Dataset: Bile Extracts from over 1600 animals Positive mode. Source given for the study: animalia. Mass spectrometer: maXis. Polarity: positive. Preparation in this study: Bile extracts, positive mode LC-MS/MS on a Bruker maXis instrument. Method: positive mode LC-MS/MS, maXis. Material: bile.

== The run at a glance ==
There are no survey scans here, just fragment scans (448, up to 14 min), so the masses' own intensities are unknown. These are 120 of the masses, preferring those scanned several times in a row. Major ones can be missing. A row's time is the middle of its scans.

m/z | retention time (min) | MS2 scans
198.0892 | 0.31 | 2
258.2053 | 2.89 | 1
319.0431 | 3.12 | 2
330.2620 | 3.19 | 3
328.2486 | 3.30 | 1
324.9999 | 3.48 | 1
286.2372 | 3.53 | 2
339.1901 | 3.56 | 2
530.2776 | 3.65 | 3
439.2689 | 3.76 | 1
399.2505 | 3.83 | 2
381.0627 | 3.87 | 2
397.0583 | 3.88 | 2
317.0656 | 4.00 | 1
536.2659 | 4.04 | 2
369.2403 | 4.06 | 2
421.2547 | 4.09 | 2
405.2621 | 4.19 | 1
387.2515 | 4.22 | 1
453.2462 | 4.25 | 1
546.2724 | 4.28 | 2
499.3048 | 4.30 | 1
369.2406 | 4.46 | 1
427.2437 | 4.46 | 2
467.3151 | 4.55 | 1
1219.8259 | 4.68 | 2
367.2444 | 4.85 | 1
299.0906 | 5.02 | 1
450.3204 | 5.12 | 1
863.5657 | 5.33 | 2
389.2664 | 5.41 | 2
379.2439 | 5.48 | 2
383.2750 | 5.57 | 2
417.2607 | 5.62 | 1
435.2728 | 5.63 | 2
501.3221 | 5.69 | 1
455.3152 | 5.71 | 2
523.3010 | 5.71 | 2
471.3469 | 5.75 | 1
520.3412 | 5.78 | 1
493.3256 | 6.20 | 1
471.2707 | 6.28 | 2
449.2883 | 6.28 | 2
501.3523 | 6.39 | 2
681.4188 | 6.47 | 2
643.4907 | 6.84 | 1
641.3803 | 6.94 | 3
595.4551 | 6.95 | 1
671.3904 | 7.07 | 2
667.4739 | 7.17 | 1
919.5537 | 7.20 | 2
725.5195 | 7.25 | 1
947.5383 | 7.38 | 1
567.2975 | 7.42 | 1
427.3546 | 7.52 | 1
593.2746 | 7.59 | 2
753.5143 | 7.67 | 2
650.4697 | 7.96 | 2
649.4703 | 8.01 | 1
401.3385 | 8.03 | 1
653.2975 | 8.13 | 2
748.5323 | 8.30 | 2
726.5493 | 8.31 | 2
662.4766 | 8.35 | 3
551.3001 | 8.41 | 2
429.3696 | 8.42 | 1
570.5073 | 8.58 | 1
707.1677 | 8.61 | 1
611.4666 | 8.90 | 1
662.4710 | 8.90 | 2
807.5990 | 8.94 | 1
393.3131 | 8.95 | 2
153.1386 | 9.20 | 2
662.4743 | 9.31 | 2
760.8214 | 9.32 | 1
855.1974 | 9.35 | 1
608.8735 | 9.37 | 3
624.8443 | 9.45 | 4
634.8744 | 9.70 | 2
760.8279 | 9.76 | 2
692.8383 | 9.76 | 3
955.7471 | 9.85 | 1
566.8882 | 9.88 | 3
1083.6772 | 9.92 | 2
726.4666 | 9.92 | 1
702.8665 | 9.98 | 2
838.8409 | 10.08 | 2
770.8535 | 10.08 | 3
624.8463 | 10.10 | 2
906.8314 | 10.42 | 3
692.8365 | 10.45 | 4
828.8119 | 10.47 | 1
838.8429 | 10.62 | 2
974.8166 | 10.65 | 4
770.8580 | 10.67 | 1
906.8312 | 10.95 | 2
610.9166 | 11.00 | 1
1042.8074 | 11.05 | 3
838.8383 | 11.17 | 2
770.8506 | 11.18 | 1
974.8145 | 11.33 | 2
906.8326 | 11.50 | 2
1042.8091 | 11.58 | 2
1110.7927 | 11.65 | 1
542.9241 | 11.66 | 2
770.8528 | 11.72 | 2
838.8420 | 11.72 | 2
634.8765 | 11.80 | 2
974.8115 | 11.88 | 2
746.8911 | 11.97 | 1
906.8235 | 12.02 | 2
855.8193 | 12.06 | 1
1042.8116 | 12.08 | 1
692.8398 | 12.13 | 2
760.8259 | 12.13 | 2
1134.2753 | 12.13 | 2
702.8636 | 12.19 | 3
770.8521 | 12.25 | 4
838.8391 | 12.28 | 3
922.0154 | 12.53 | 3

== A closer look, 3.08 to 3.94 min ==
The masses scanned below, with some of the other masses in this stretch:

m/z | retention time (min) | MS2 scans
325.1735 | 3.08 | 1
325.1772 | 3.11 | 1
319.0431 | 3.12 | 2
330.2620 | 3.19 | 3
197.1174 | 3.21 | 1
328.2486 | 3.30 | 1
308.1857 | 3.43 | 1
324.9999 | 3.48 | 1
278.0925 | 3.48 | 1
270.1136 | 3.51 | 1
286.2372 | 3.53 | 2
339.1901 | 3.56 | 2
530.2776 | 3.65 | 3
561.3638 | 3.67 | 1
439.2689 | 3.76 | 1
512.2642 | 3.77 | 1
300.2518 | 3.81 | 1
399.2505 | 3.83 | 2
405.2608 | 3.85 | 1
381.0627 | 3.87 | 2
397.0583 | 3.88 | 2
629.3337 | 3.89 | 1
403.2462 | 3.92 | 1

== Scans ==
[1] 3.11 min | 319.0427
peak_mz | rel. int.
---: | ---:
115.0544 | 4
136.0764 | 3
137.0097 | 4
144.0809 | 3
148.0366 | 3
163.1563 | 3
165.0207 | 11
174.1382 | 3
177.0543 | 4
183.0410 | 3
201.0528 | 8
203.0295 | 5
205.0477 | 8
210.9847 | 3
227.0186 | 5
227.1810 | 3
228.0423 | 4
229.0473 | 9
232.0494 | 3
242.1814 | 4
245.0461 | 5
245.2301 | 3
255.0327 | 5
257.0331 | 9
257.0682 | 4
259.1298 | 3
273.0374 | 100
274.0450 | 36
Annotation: Best ion formula, uncertain: C15H11O8+.
Fragment ions:
  201.0528 = C12H9O3+
  205.0477 = C11H9O4+
  227.0186 = C9H7O7+
  229.0473 = C13H9O4+
  245.0461 = C13H9O5+
  273.0374 = C14H9O6+

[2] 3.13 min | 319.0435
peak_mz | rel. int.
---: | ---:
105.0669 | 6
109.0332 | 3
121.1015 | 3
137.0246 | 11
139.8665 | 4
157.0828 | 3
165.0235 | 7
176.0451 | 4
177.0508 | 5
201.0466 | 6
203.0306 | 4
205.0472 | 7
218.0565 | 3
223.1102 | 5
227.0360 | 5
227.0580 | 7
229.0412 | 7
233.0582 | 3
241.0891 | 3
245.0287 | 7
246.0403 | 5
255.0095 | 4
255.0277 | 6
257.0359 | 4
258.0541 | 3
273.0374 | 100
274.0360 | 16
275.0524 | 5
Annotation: Best ion formula, uncertain: C15H11O8+.
Fragment ions:
  137.0246 = C7H5O3+
  205.0472 = C11H9O4+
  273.0374 = C14H9O6+
  275.0524 = C14H11O6+

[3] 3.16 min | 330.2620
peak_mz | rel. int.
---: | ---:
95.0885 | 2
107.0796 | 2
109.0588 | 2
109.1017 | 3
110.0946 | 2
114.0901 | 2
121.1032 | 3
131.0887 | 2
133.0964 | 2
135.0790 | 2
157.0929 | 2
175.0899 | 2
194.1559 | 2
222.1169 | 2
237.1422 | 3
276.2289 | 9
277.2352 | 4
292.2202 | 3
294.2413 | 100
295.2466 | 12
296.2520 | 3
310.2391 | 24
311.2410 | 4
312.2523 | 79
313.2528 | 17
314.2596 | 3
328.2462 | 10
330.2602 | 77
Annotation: Ion C18H36NO4+, likely [M+H]+ of C18H35NO4; structure open.
Fragment ions:
  294.2413 = C18H32NO2+
  312.2523 = C18H34NO3+
  330.2602 = C18H36NO4+ precursor

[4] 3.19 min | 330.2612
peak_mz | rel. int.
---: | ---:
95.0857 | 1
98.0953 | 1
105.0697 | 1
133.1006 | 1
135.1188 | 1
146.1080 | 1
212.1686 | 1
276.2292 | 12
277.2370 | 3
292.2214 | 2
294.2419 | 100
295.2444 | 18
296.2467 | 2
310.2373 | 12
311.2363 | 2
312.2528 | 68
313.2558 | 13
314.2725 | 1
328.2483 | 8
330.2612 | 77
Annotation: Ion C18H36NO4+, likely [M+H]+ of C18H35NO4; structure open.
Fragment ions:
  294.2419 = C18H32NO2+
  312.2528 = C18H34NO3+
  330.2612 = C18H36NO4+ precursor

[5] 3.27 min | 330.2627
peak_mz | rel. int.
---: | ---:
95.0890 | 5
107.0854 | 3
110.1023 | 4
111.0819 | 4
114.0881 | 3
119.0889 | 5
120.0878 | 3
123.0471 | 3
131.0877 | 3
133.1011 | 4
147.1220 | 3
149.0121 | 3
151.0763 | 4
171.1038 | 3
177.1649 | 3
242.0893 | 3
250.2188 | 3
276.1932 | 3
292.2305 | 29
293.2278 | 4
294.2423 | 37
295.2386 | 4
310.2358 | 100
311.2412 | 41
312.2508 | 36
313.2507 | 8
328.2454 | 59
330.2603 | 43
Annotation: Best ion formula, uncertain: C18H36NO4+.

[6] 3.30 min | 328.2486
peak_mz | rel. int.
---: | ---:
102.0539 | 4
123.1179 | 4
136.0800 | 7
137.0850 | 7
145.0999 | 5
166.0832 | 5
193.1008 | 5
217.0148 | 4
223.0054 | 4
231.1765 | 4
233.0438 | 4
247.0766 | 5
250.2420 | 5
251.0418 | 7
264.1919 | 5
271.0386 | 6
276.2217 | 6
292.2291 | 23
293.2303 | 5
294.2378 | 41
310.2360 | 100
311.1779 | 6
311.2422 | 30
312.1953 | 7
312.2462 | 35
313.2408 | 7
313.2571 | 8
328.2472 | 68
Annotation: Best ion formula, uncertain: C18H34NO4+.
Fragment ions:
  102.0539 = C4H8NO2+
  123.1179 = C9H15+
  145.0999 = C11H13+
  292.2291 = C18H30NO2+
  310.2360 = C18H32NO3+
  328.2472 = C18H34NO4+ precursor

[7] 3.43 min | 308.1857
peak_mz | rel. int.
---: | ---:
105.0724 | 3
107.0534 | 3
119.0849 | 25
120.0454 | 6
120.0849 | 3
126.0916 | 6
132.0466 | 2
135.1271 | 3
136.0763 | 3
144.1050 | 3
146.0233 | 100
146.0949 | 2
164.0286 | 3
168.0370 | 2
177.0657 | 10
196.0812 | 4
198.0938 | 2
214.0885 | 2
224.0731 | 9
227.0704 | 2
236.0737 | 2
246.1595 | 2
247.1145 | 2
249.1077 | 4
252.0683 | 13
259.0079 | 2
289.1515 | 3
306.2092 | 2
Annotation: Best ion formula, uncertain: C17H26NO4+.
Fragment ions:
  119.0849 = C9H11+
  120.0454 = C7H6NO+
  126.0916 = C7H12NO+

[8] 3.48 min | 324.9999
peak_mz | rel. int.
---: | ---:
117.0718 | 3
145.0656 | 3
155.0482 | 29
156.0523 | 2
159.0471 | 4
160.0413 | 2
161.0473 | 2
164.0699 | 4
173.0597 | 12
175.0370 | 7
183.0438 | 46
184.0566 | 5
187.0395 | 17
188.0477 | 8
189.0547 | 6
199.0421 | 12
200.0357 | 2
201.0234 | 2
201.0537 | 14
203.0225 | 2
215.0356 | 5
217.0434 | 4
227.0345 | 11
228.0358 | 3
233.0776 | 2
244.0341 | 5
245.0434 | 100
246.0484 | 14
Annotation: Ion C13H9O8S+, likely [M+H]+ of C13H8O8S; structure open.
Fragment ions:
  155.0482 = C11H7O+
  173.0597 = C11H9O2+
  175.0370 = C10H7O3+
  183.0438 = C12H7O2+
  187.0395 = C11H7O3+
  189.0547 = C11H9O3+
  201.0537 = C12H9O3+
  215.0356 = C12H7O4+
  227.0345 = C13H7O4+
  245.0434 = C13H9O5+
Structure candidates for C13H8O8S [M+H]+, most likely first:
  Urolithin c 3-sulfate, O=c1oc2cc(OS(=O)(=O)O)ccc2c2cc(O)c(O)cc12 (14%)
  O=c1oc2cc(O)ccc2c2cc(O)c(OS(=O)(=O)O)cc12 (in silico) (3%)
  none of these (83%)

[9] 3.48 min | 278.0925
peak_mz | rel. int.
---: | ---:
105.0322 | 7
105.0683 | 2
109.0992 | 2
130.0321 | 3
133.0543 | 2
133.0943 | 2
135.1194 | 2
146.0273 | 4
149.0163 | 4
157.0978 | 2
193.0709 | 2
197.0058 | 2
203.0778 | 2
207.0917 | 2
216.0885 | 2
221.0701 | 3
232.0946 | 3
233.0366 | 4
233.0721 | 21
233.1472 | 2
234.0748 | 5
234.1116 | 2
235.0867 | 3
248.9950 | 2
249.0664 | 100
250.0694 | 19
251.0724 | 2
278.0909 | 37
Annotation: Ion C16H12N3O2+, likely [M+H]+ of C16H11N3O2; structure open.
Fragment ions:
  233.0721 = C15H9N2O+
  249.0664 = C15H9N2O2+
  278.0909 = C16H12N3O2+ precursor
Structure candidates for C16H11N3O2 [M+H]+, most likely first:
  Sclerotigenin, O=c1c2ccccc2nc2n1-c1ccccc1C(O)=NC2 (46%)
  none of these (54%)

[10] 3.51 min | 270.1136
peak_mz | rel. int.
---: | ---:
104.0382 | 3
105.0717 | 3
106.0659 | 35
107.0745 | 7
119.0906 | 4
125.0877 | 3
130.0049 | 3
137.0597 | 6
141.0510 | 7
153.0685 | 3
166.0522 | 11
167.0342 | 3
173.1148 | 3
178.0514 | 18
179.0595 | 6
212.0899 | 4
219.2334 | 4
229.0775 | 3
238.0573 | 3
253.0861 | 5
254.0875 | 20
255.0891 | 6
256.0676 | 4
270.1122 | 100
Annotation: Losses from the precursor: NH3 to 253.0861. By mass alone: 106.0659 C7H8N+. No formula scored well. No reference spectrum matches.

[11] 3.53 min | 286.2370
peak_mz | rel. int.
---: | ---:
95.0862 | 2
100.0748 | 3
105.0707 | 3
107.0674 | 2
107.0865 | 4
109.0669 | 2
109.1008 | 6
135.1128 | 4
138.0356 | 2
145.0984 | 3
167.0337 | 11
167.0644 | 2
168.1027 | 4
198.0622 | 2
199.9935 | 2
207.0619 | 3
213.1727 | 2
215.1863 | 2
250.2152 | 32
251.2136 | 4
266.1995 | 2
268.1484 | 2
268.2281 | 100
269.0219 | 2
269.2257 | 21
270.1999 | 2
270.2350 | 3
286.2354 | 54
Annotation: Ion C16H32NO3+, likely [M+H]+ of C16H31NO3; structure open.
Fragment ions:
  109.1008 = C8H13+
  250.2152 = C16H28NO+
  268.2281 = C16H30NO2+
  286.2354 = C16H32NO3+ precursor
Structure candidates for C16H31NO3 [M+H]+, most likely first:
  CC1NC(CCCCCCCCCC(=O)O)CCC1O (in silico) (14%)
  none of these (86%)

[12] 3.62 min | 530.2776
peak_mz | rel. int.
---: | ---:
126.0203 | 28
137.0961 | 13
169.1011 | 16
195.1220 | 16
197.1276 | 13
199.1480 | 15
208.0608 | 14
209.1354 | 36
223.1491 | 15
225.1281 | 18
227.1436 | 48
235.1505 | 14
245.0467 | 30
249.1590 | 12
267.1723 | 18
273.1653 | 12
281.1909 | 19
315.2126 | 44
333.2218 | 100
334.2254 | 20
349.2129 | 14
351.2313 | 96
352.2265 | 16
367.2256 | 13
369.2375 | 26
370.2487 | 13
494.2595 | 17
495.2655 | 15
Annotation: Ion C26H44NO8S+, likely [M+H]+ of C26H43NO8S; structure open.
Fragment ions:
  126.0203 = C2H8NO3S+
  137.0961 = C9H13O+
  169.1011 = C13H13+
  195.1220 = C8H19O5+
  199.1480 = C15H19+
  208.0608 = C10H10NO4+
  209.1354 = C13H21S+
  225.1281 = C16H17O+
  227.1436 = C16H19O+
  235.1505 = C15H23S+
  245.0467 = C10H13O5S+
  267.1723 = C19H23O+
  349.2129 = C24H29O2+
  367.2256 = C24H31O3+
  494.2595 = C26H40NO6S+
Structure candidates for C26H43NO8S [M+H]+, most likely first:
  CC(CCC(=O)NCCS(=O)(=O)O)C1CCC2C3C(O)C(O)C4CC(=O)CCC4(C)C3CC(O)C12C (16%)
  none of these (84%)

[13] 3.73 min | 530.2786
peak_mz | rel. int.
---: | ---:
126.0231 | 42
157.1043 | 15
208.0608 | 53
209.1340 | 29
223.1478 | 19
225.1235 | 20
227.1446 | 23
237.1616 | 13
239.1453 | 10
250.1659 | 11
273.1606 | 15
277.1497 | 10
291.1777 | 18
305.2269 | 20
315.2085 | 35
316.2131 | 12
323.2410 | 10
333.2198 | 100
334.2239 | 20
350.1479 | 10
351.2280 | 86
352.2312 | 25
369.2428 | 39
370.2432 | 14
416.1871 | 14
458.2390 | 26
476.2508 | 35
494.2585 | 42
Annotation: Ion C26H44NO8S+, likely [M+H]+ of C26H43NO8S; structure open.
Fragment ions:
  126.0231 = C2H8NO3S+
  157.1043 = C9H17S+
  208.0608 = C10H10NO4+
  223.1478 = C17H19+
  237.1616 = C18H21+
  239.1453 = C14H23OS+
  250.1659 = C11H24NO5+
  315.2085 = C24H27+
  333.2198 = C24H29O+
  351.2280 = C24H31O2+
  416.1871 = C23H30NO4S+
  458.2390 = C26H36NO4S+
  494.2585 = C26H40NO6S+
Structure candidates for C26H43NO8S [M+H]+, most likely first:
  CC(C=CC(=O)NCCS(=O)(=O)O)C1CCC2C3C(O)C(O)C4CC(O)CCC4(C)C3CC(O)C12C (10%)
  none of these (90%)

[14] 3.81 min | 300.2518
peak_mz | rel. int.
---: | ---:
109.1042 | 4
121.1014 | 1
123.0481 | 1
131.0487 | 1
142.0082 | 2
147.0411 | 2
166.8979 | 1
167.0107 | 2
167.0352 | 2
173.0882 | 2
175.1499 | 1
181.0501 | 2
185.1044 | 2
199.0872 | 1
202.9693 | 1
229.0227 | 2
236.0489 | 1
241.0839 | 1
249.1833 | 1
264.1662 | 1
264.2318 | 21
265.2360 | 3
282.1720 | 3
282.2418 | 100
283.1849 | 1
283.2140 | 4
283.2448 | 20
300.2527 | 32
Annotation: Best ion formula, uncertain: C17H34NO3+. A better scan would help confirm this.
Fragment ions:
  264.2318 = C17H30NO+
  282.2418 = C17H32NO2+
  300.2527 = C17H34NO3+ precursor

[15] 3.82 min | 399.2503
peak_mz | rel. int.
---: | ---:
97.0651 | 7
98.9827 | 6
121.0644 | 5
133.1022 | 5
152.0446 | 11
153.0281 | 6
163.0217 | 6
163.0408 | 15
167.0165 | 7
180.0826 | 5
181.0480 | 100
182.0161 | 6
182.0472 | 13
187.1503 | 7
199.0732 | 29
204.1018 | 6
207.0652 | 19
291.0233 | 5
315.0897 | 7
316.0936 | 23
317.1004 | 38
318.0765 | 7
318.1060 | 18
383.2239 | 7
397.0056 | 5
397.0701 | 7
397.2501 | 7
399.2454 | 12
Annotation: Ion formula C18H40O7P+; adduct and structure open. Another ion of the same compound would help confirm this.

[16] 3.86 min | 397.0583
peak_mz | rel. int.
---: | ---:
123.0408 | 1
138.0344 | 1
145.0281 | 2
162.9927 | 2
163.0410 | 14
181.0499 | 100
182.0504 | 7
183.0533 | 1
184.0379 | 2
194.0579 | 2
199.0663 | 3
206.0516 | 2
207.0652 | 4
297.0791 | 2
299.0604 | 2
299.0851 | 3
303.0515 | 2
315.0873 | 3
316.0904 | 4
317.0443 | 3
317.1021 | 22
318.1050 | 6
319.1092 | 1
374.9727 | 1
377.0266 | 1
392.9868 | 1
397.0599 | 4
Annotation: Best ion formula, uncertain: C17H17O9S+.
Fragment ions:
  163.0410 = C6H11O3S+
  181.0499 = C9H9O4+
  207.0652 = C11H11O4+
  317.1021 = C17H17O6+
  397.0599 = C17H17O9S+ precursor

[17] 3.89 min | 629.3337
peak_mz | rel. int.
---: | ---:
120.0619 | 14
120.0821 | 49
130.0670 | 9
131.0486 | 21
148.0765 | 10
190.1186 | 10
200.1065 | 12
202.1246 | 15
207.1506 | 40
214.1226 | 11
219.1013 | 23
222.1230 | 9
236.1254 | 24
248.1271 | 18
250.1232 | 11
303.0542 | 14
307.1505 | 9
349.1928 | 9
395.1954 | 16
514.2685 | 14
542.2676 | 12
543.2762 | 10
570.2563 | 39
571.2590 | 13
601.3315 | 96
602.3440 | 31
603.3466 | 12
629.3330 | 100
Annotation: Best ion formula, uncertain: C36H45N4O6+.
Fragment ions:
  120.0821 = C8H10N+
  131.0486 = C9H7O+
  148.0765 = C9H10NO+
  190.1186 = C7H16N3O3+
  200.1065 = C13H14NO+
  207.1506 = C12H19N2O+
  214.1226 = C14H16NO+
  219.1013 = C13H15O3+
  222.1230 = C11H16N3O2+
  248.1271 = C14H18NO3+
  250.1232 = C17H16NO+
  514.2685 = C31H36N3O4+
  570.2563 = C33H36N3O6+
  629.3330 = C36H45N4O6+ precursor

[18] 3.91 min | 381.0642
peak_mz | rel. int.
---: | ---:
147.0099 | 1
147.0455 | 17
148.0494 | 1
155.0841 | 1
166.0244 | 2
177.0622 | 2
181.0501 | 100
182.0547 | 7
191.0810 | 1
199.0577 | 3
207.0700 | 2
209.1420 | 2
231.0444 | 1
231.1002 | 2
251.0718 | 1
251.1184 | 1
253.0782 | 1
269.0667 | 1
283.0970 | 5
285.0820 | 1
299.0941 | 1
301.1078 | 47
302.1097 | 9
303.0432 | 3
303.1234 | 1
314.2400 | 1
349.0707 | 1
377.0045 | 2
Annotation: Best ion formula, uncertain: C18H15FKN2O4+. Another ion of the same compound would help confirm this.
Fragment ions:
  147.0455 = C6H8FO3+
  181.0501 = C9H9O4+
  283.0970 = C17H15O4+

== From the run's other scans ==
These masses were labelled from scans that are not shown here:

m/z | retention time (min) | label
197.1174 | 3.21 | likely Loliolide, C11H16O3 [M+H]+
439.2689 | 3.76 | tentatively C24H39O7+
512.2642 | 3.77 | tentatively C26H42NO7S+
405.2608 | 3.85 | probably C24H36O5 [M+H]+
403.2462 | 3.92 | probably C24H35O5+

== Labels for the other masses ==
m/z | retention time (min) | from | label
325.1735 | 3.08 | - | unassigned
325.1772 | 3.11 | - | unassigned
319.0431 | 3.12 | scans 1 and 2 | tentatively C15H11O8+
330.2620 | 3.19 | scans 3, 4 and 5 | probably C18H35NO4 [M+H]+
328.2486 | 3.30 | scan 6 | tentatively C18H34NO4+
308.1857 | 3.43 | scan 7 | tentatively C17H26NO4+
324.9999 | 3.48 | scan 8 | probably C13H8O8S [M+H]+
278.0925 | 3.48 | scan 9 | probably C16H11N3O2 [M+H]+
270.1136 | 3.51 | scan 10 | unassigned
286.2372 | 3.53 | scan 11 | probably C16H31NO3 [M+H]+
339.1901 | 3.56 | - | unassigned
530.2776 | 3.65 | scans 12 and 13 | probably C26H43NO8S [M+H]+
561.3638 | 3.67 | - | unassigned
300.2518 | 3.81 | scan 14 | tentatively C17H34NO3+
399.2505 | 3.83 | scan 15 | probably C18H40O7P+
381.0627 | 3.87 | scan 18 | tentatively C18H15FKN2O4+
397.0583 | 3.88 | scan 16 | tentatively C17H17O9S+
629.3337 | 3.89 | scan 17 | tentatively C36H45N4O6+